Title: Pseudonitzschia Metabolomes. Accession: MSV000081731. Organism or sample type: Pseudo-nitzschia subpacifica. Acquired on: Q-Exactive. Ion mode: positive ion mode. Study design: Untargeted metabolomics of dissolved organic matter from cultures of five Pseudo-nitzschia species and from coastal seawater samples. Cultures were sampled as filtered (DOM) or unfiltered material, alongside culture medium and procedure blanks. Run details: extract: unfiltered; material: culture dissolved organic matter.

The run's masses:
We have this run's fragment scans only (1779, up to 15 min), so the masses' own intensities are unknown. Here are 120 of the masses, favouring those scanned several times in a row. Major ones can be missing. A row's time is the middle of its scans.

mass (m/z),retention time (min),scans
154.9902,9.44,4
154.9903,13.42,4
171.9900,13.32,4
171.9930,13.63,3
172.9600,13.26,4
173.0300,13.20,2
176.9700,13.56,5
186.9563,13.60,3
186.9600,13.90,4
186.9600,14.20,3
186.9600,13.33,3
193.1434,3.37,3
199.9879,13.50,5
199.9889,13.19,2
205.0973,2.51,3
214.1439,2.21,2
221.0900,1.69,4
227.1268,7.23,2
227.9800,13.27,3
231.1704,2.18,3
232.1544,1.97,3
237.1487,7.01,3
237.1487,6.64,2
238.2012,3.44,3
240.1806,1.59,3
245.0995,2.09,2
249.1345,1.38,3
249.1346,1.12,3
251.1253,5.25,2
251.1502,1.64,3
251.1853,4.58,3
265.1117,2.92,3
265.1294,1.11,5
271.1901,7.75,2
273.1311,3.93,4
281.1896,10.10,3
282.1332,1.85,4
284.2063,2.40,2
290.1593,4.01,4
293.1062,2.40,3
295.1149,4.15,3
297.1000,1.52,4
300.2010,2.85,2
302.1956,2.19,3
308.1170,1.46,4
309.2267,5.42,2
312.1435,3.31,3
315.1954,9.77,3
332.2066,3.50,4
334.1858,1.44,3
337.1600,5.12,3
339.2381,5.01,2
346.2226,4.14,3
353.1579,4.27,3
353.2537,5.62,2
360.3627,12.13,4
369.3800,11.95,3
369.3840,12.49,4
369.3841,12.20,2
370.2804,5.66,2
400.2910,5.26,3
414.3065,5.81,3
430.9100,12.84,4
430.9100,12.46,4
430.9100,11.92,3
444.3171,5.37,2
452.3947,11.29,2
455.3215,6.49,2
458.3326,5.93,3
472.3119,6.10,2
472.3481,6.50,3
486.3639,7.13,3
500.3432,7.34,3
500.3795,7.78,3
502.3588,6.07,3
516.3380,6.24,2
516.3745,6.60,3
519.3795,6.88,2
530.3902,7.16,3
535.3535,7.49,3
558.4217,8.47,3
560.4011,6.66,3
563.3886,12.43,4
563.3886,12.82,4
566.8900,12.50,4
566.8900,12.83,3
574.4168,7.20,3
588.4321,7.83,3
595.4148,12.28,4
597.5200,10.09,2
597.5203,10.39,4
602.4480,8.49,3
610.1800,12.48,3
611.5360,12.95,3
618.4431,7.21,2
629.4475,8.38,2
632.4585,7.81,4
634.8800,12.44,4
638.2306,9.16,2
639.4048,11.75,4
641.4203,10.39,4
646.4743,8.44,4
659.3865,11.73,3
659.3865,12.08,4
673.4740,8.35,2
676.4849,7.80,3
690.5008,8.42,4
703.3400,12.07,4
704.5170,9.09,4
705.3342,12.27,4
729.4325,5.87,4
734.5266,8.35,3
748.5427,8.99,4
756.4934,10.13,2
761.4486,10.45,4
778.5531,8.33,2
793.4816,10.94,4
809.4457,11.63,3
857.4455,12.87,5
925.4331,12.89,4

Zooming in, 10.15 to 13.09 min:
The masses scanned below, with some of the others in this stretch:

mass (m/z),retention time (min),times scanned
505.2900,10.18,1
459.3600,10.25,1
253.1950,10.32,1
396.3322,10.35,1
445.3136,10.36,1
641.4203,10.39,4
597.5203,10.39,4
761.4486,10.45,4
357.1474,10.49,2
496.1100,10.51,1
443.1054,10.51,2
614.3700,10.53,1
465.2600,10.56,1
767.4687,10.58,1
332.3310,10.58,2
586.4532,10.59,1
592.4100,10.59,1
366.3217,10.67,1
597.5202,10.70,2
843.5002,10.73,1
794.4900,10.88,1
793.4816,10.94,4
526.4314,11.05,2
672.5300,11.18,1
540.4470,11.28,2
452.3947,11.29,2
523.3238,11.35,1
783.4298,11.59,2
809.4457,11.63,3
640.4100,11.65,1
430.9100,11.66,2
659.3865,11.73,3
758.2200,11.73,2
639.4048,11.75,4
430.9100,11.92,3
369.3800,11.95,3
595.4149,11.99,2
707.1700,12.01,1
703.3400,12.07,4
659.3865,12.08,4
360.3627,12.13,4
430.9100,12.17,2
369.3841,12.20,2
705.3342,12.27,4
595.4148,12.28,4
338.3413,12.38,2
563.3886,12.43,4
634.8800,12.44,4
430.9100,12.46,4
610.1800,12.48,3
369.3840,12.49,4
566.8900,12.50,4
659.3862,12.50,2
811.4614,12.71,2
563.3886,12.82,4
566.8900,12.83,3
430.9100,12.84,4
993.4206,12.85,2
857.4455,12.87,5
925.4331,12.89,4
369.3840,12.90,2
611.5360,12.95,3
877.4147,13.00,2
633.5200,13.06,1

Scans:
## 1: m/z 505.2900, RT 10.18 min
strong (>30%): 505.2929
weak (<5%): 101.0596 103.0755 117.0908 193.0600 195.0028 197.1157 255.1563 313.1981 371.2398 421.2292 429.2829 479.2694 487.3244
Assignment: Low-mass fragments fit 117.0908 C6H13O2+, 103.0755 C5H11O2+, 101.0596 C5H9O2+. No formula scored well. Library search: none.

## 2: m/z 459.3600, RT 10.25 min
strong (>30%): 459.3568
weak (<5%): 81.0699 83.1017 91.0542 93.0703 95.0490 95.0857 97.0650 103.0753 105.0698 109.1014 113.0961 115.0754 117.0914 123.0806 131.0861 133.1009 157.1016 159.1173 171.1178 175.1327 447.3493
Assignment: Low-mass fragments fit 159.1173 C12H15+, 157.1016 C12H13+, 133.1009 C10H13+, 131.0861 C10H11+, 123.0806 C8H11O+, 117.0914 C6H13O2+, 115.0754 C6H11O2+, 113.0961 C7H13O+, 109.1014 C8H13+, 105.0698 C8H9+, 103.0753 C5H11O2+, 97.0650 C6H9O+, 95.0857 C7H11+, 95.0490 C6H7O+, 93.0703 C7H9+, 91.0542 C7H7+, 81.0699 C6H9+. Often a marker: 91.0542 (benzyl or tropylium); isomers are possible. No formula scored well. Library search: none.

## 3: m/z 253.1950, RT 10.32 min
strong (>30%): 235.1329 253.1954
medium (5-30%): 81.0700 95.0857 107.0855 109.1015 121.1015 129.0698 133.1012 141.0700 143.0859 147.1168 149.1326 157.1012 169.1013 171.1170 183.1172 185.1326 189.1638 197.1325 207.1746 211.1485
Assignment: The ion is C19H25+. A better scan would help confirm this.
Assigned peaks:
- m/z 253.1954 precursor
- m/z 211.1485 C16H19+ (loss of C3H6)
- m/z 197.1325 C15H17+ (loss of C4H8)
- m/z 189.1638 C14H21+ (loss of C5H4)
- m/z 185.1326 C14H17+ (loss of C5H8)
- m/z 183.1172 C14H15+ (loss of C5H10)
- m/z 171.1170 C13H15+ (loss of C6H10)
- m/z 169.1013 C13H13+ (loss of C6H12)
- m/z 157.1012 C12H13+ (loss of C7H12)
- m/z 149.1326 C11H17+
- m/z 147.1168 C11H15+
- m/z 143.0859 C11H11+
- m/z 141.0700 C11H9+
- m/z 133.1012 C10H13+
- m/z 129.0698 C10H9+
- m/z 121.1015 C9H13+
- m/z 109.1015 C8H13+
- m/z 107.0855 C8H11+
- m/z 95.0857 C7H11+
- m/z 81.0700 C6H9+

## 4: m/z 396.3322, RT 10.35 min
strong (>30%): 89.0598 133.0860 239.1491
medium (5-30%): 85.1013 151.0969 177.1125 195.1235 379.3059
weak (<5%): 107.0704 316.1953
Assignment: Ion C20H46NO6+, likely [M+NH4]+ of C20H42O6; structure open.
Assigned peaks:
- m/z 379.3059 C20H43O6+ (loss of NH3)
- m/z 239.1491 C10H23O6+
- m/z 195.1235 C8H19O5+
- m/z 177.1125 C8H17O4+
- m/z 151.0969 C6H15O4+
- m/z 133.0860 C6H13O3+
- m/z 107.0704 C4H11O3+
- m/z 89.0598 C4H9O2+
- m/z 85.1013 C6H13+
Structure candidates for C20H42O6 [M+NH4]+, most likely first:
- 2-[2-[2-[2-(2-decoxyethoxy)ethoxy]ethoxy]ethoxy]ethanol, CCCCCCCCCCOCCOCCOCCOCCOCCO, p=52%
- CCCCC(C)CCCCOCCOCCOCCOCCOCCO, p=6%
- CCCCCCC(C)CCOCCOCCOCCOCCOCCO, p=5%
- CC(C)CCCCCCCOCCOCCOCCOCCOCCO, p=4%
- CCCCCC(C)CCCOCCOCCOCCOCCOCCO, p=4%
- other, p=29%

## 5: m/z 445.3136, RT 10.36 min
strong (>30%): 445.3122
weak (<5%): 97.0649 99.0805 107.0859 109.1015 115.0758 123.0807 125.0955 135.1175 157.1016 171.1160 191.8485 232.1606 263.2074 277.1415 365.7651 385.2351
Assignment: Ion C22H46NaO7+, likely [M+Na]+ of C22H46O7; structure open. Another ion of the same compound would help confirm this.
Assigned peaks:
- m/z 445.3122 precursor
- m/z 171.1160 C13H15+
- m/z 157.1016 C12H13+
- m/z 135.1175 C10H15+
- m/z 125.0955 C8H13O+
- m/z 123.0807 C8H11O+
- m/z 115.0758 C6H11O2+
- m/z 109.1015 C8H13+
- m/z 107.0859 C8H11+
- m/z 99.0805 C6H11O+
- m/z 97.0649 C6H9O+

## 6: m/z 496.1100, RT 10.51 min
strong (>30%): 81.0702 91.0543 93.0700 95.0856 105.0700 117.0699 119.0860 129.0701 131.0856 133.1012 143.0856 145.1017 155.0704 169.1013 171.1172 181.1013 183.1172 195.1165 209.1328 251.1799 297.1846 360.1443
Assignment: Low-mass fragments fit 171.1172 C13H15+, 169.1013 C13H13+, 155.0704 C8H11O3+, 145.1017 C11H13+, 143.0856 C11H11+, 133.1012 C10H13+, 131.0856 C10H11+, 129.0701 C10H9+, 119.0860 C9H11+, 117.0699 C9H9+, 105.0700 C8H9+, 95.0856 C7H11+, 93.0700 C7H9+, 91.0543 C7H7+, 81.0702 C6H9+. Often a marker: 91.0543 (benzyl or tropylium); isomers are possible. No formula scored well. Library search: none.

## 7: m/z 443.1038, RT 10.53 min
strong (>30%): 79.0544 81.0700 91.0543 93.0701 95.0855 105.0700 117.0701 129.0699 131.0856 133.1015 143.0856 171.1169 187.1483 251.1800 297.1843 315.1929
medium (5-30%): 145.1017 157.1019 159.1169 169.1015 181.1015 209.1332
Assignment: Low-mass fragments fit 171.1169 C13H15+, 169.1015 C13H13+, 159.1169 C12H15+, 145.1017 C11H13+, 143.0856 C11H11+, 133.1015 C10H13+, 131.0856 C10H11+, 129.0699 C10H9+, 117.0701 C9H9+, 105.0700 C8H9+, 95.0855 C7H11+, 93.0701 C7H9+, 91.0543 C7H7+, 81.0700 C6H9+, 79.0544 C6H7+. Often a marker: 91.0543 (benzyl or tropylium); isomers are possible. No formula scored well. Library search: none.

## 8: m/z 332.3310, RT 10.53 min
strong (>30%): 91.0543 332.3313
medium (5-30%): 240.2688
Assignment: Benzyl-dimethyl-tetradecylammonium, CCCCCCCCCCCCCC[N+](C)(C)Cc1ccccc1 or a close isomer (C23H42N, [M]+).
Assigned peaks:
- m/z 332.3313 precursor
- m/z 240.2688 C16H34N+ (loss of C7H8)
- m/z 91.0543 C7H7+

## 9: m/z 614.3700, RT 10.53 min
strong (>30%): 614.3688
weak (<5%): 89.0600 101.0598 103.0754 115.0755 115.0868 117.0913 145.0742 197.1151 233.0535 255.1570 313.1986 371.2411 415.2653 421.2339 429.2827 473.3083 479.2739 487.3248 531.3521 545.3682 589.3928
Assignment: Low-mass fragments fit 117.0913 C6H13O2+, 115.0868 C5H11N2O+, 115.0755 C6H11O2+, 103.0754 C5H11O2+, 101.0598 C5H9O2+, 89.0600 C4H9O2+. Often a marker: 89.0600 (polyethylene glycol unit); isomers are possible. No formula scored well. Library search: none.

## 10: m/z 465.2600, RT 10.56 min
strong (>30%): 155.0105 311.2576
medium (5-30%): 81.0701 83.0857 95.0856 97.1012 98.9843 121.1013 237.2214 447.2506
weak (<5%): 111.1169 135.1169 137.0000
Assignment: Tentative composition C22H42O8P+.
Assigned peaks:
- m/z 447.2506 C22H40O7P+ (loss of H2O)
- m/z 311.2576 C19H35O3+
- m/z 237.2214 C16H29O+
- m/z 155.0105 C3H8O5P+
- m/z 137.0000 C3H6O4P+
- m/z 135.1169 C10H15+
- m/z 121.1013 C9H13+
- m/z 111.1169 C8H15+
- m/z 98.9843 H4O4P+
- m/z 97.1012 C7H13+
- m/z 95.0856 C7H11+
- m/z 83.0857 C6H11+
- m/z 81.0701 C6H9+

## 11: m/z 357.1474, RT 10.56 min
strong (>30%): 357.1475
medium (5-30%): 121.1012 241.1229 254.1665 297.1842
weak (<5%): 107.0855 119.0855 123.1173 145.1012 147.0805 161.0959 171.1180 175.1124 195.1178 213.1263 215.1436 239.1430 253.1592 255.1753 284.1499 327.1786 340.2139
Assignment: Low-mass fragments fit 161.0959 C11H13O+, 145.1012 C11H13+, 123.1173 C9H15+, 121.1012 C9H13+, 119.0855 C9H11+, 107.0855 C8H11+. No formula scored well. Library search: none.

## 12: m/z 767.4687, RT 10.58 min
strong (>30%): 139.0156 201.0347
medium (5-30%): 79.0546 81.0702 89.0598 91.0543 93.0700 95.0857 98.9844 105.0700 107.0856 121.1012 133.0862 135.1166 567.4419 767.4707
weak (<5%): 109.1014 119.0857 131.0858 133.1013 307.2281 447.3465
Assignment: Low-mass fragments fit 135.1166 C10H15+, 133.0862 C6H13O3+, 121.1012 C9H13+, 107.0856 C8H11+, 105.0700 C8H9+, 95.0857 C7H11+, 93.0700 C7H9+, 91.0543 C7H7+, 89.0598 C4H9O2+, 81.0702 C6H9+, 79.0546 C6H7+. No formula scored well. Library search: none.

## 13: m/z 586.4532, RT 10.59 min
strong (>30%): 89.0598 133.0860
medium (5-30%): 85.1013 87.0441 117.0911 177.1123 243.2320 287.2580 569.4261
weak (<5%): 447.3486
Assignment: [M+NH4]+ of C29H60O10; a weak lead is CCCCCCCCCCCOCCOCCOCCOCCOCCOCCOCCOCCOCCO or something close to it.
Assigned peaks:
- m/z 569.4261 C29H61O10+ (loss of NH3)
- m/z 287.2580 C17H35O3+
- m/z 243.2320 C15H31O2+
- m/z 177.1123 C8H17O4+
- m/z 133.0860 C6H13O3+
- m/z 117.0911 C6H13O2+
- m/z 89.0598 C4H9O2+
- m/z 87.0441 C4H7O2+
- m/z 85.1013 C6H13+

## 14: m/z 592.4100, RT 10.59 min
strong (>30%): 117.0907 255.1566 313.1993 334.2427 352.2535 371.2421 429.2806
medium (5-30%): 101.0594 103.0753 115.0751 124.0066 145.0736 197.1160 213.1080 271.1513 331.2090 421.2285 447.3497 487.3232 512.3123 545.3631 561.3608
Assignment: Low-mass fragments fit 117.0907 C6H13O2+, 115.0751 C6H11O2+, 103.0753 C5H11O2+, 101.0594 C5H9O2+. No formula scored well. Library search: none.

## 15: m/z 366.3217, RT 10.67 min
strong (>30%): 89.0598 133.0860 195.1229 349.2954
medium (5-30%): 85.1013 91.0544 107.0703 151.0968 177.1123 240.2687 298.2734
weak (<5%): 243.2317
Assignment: Ion C19H44NO5+, likely [M+NH4]+ of C19H40O5; structure open.
Assigned peaks:
- m/z 349.2954 C19H41O5+ (loss of NH3)
- m/z 298.2734 C18H36NO2+
- m/z 240.2687 C16H34N+
- m/z 195.1229 C8H19O5+
- m/z 151.0968 C6H15O4+
- m/z 107.0703 C4H11O3+
- m/z 91.0544 C7H7+
- m/z 85.1013 C6H13+
Structure candidates for C19H40O5 [M+NH4]+, most likely first:
- 2-[2-[2-(2-undecoxyethoxy)ethoxy]ethoxy]ethanol, CCCCCCCCCCCOCCOCCOCCOCCO, p=49%
- other, p=51%

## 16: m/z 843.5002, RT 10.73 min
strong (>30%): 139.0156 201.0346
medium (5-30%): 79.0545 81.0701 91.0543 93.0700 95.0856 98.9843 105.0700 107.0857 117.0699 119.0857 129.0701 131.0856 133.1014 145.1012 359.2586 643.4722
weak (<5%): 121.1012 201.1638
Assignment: Low-mass fragments fit 145.1012 C11H13+, 133.1014 C10H13+, 131.0856 C10H11+, 129.0701 C10H9+, 119.0857 C9H11+, 117.0699 C9H9+, 107.0857 C8H11+, 105.0700 C8H9+, 95.0856 C7H11+, 93.0700 C7H9+, 91.0543 C7H7+, 81.0701 C6H9+, 79.0545 C6H7+. Often a marker: 91.0543 (benzyl or tropylium); isomers are possible. No formula scored well. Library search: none.

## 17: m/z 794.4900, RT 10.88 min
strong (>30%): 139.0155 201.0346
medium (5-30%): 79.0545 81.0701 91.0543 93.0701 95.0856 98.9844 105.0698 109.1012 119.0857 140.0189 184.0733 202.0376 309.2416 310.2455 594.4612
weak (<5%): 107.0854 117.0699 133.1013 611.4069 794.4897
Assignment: Low-mass fragments fit 119.0857 C9H11+, 109.1012 C8H13+, 105.0698 C8H9+, 95.0856 C7H11+, 93.0701 C7H9+, 91.0543 C7H7+, 81.0701 C6H9+, 79.0545 C6H7+. No formula scored well. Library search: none.

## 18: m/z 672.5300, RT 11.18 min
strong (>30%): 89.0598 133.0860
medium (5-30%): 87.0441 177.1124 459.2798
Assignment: Low-mass fragments fit 133.0860 C6H13O3+, 89.0598 C4H9O2+, 87.0441 C4H7O2+. Often a marker: 133.0860 (polyethylene glycol unit), 89.0598 (polyethylene glycol unit); isomers are possible. No formula scored well. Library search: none.

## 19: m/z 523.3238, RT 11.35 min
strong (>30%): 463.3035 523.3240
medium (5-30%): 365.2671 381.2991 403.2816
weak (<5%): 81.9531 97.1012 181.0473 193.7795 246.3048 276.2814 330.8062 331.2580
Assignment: Ion C27H48NaO8+, likely [M+Na]+ of C27H48O8; structure open.
Assigned peaks:
- m/z 523.3240 precursor
- m/z 463.3035 C25H44NaO6+ (loss of C2H4O2)
- m/z 403.2816 C23H40NaO4+
- m/z 381.2991 C23H41O4+
- m/z 365.2671 C20H38NaO4+
- m/z 181.0473 C7H10NaO4+
- m/z 97.1012 C7H13+

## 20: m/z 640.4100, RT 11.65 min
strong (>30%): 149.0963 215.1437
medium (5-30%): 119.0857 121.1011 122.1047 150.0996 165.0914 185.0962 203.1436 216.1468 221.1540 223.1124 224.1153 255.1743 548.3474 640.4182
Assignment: Low-mass fragments fit 165.0914 C10H13O2+, 149.0963 C10H13O+, 121.1011 C9H13+, 119.0857 C9H11+. No formula scored well. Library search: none.

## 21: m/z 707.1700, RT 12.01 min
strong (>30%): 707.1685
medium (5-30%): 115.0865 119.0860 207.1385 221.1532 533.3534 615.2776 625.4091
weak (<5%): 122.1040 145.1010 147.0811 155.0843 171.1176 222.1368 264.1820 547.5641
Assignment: Low-mass fragments fit 145.1010 C11H13+, 119.0860 C9H11+, 115.0865 C5H11N2O+. No formula scored well. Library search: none.

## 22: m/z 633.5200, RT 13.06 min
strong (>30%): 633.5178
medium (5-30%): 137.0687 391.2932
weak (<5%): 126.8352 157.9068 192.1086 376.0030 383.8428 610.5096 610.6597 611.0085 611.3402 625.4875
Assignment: [M+Na]+ of C36H70N2O5; a weak lead is (3-(tetradecanoyloxy)hexadecanoyl)lysine, CCCCCCCCCCCCCC(=O)OC(CCCCCCCCCCCCC)CC(=O)NC(CCCCN)C(=O)O or something close to it. Another ion of the same compound would help confirm this.
Assigned peaks:
- m/z 633.5178 precursor
- m/z 391.2932 C21H40N2NaO3+
- m/z 137.0687 C5H10N2NaO+

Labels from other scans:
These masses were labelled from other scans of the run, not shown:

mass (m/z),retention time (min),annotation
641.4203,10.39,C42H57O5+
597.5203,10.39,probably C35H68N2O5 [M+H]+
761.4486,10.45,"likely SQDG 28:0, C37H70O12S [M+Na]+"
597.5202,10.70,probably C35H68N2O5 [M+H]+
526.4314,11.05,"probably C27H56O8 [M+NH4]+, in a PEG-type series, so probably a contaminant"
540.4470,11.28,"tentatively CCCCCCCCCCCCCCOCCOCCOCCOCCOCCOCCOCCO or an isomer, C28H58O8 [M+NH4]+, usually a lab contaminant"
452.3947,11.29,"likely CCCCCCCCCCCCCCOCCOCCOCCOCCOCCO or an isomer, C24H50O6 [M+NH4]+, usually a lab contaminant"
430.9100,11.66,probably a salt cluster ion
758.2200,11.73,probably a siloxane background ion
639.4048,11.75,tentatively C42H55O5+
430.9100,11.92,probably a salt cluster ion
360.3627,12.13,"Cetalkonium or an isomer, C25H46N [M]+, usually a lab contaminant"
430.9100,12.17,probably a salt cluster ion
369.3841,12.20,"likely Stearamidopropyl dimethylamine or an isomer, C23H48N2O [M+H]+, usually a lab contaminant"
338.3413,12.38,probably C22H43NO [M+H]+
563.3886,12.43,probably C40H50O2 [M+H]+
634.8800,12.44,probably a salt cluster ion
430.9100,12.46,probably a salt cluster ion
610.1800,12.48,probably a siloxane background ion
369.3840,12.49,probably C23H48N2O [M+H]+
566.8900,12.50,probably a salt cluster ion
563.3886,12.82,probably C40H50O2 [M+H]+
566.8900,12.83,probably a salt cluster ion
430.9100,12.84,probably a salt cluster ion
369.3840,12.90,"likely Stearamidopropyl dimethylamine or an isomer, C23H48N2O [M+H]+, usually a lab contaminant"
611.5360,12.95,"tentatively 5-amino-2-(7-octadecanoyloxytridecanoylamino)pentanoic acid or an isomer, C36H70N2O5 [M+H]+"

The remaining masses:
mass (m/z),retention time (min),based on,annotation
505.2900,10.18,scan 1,unknown
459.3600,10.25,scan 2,unknown
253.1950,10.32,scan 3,probably C19H25+
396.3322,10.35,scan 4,probably C20H42O6 [M+NH4]+
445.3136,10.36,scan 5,probably C22H46O7 [M+Na]+
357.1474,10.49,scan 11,unknown
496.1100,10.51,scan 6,unknown
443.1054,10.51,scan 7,unknown
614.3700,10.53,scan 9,unknown
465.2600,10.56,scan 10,tentatively C22H42O8P+
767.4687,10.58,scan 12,unknown
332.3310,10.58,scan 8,"Benzyl-dimethyl-tetradecylammonium or an isomer, C23H42N [M]+, usually a lab contaminant"
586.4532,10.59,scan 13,"tentatively CCCCCCCCCCCOCCOCCOCCOCCOCCOCCOCCOCCOCCO or an isomer, C29H60O10 [M+NH4]+, usually a lab contaminant"
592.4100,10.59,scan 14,unknown
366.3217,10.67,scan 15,probably C19H40O5 [M+NH4]+
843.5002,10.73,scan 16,unknown
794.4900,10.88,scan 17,unknown
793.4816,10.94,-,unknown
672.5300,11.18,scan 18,unknown
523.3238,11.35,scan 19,probably C27H48O8 [M+Na]+
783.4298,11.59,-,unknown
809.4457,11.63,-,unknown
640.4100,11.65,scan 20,unknown
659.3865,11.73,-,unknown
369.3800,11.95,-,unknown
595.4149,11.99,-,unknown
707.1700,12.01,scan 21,unknown
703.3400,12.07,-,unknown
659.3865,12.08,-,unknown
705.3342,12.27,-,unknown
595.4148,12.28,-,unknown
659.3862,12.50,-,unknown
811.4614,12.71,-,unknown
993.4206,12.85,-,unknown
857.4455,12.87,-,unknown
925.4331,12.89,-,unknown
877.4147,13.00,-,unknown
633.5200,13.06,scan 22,"tentatively (3-(tetradecanoyloxy)hexadecanoyl)lysine or an isomer, C36H70N2O5 [M+Na]+"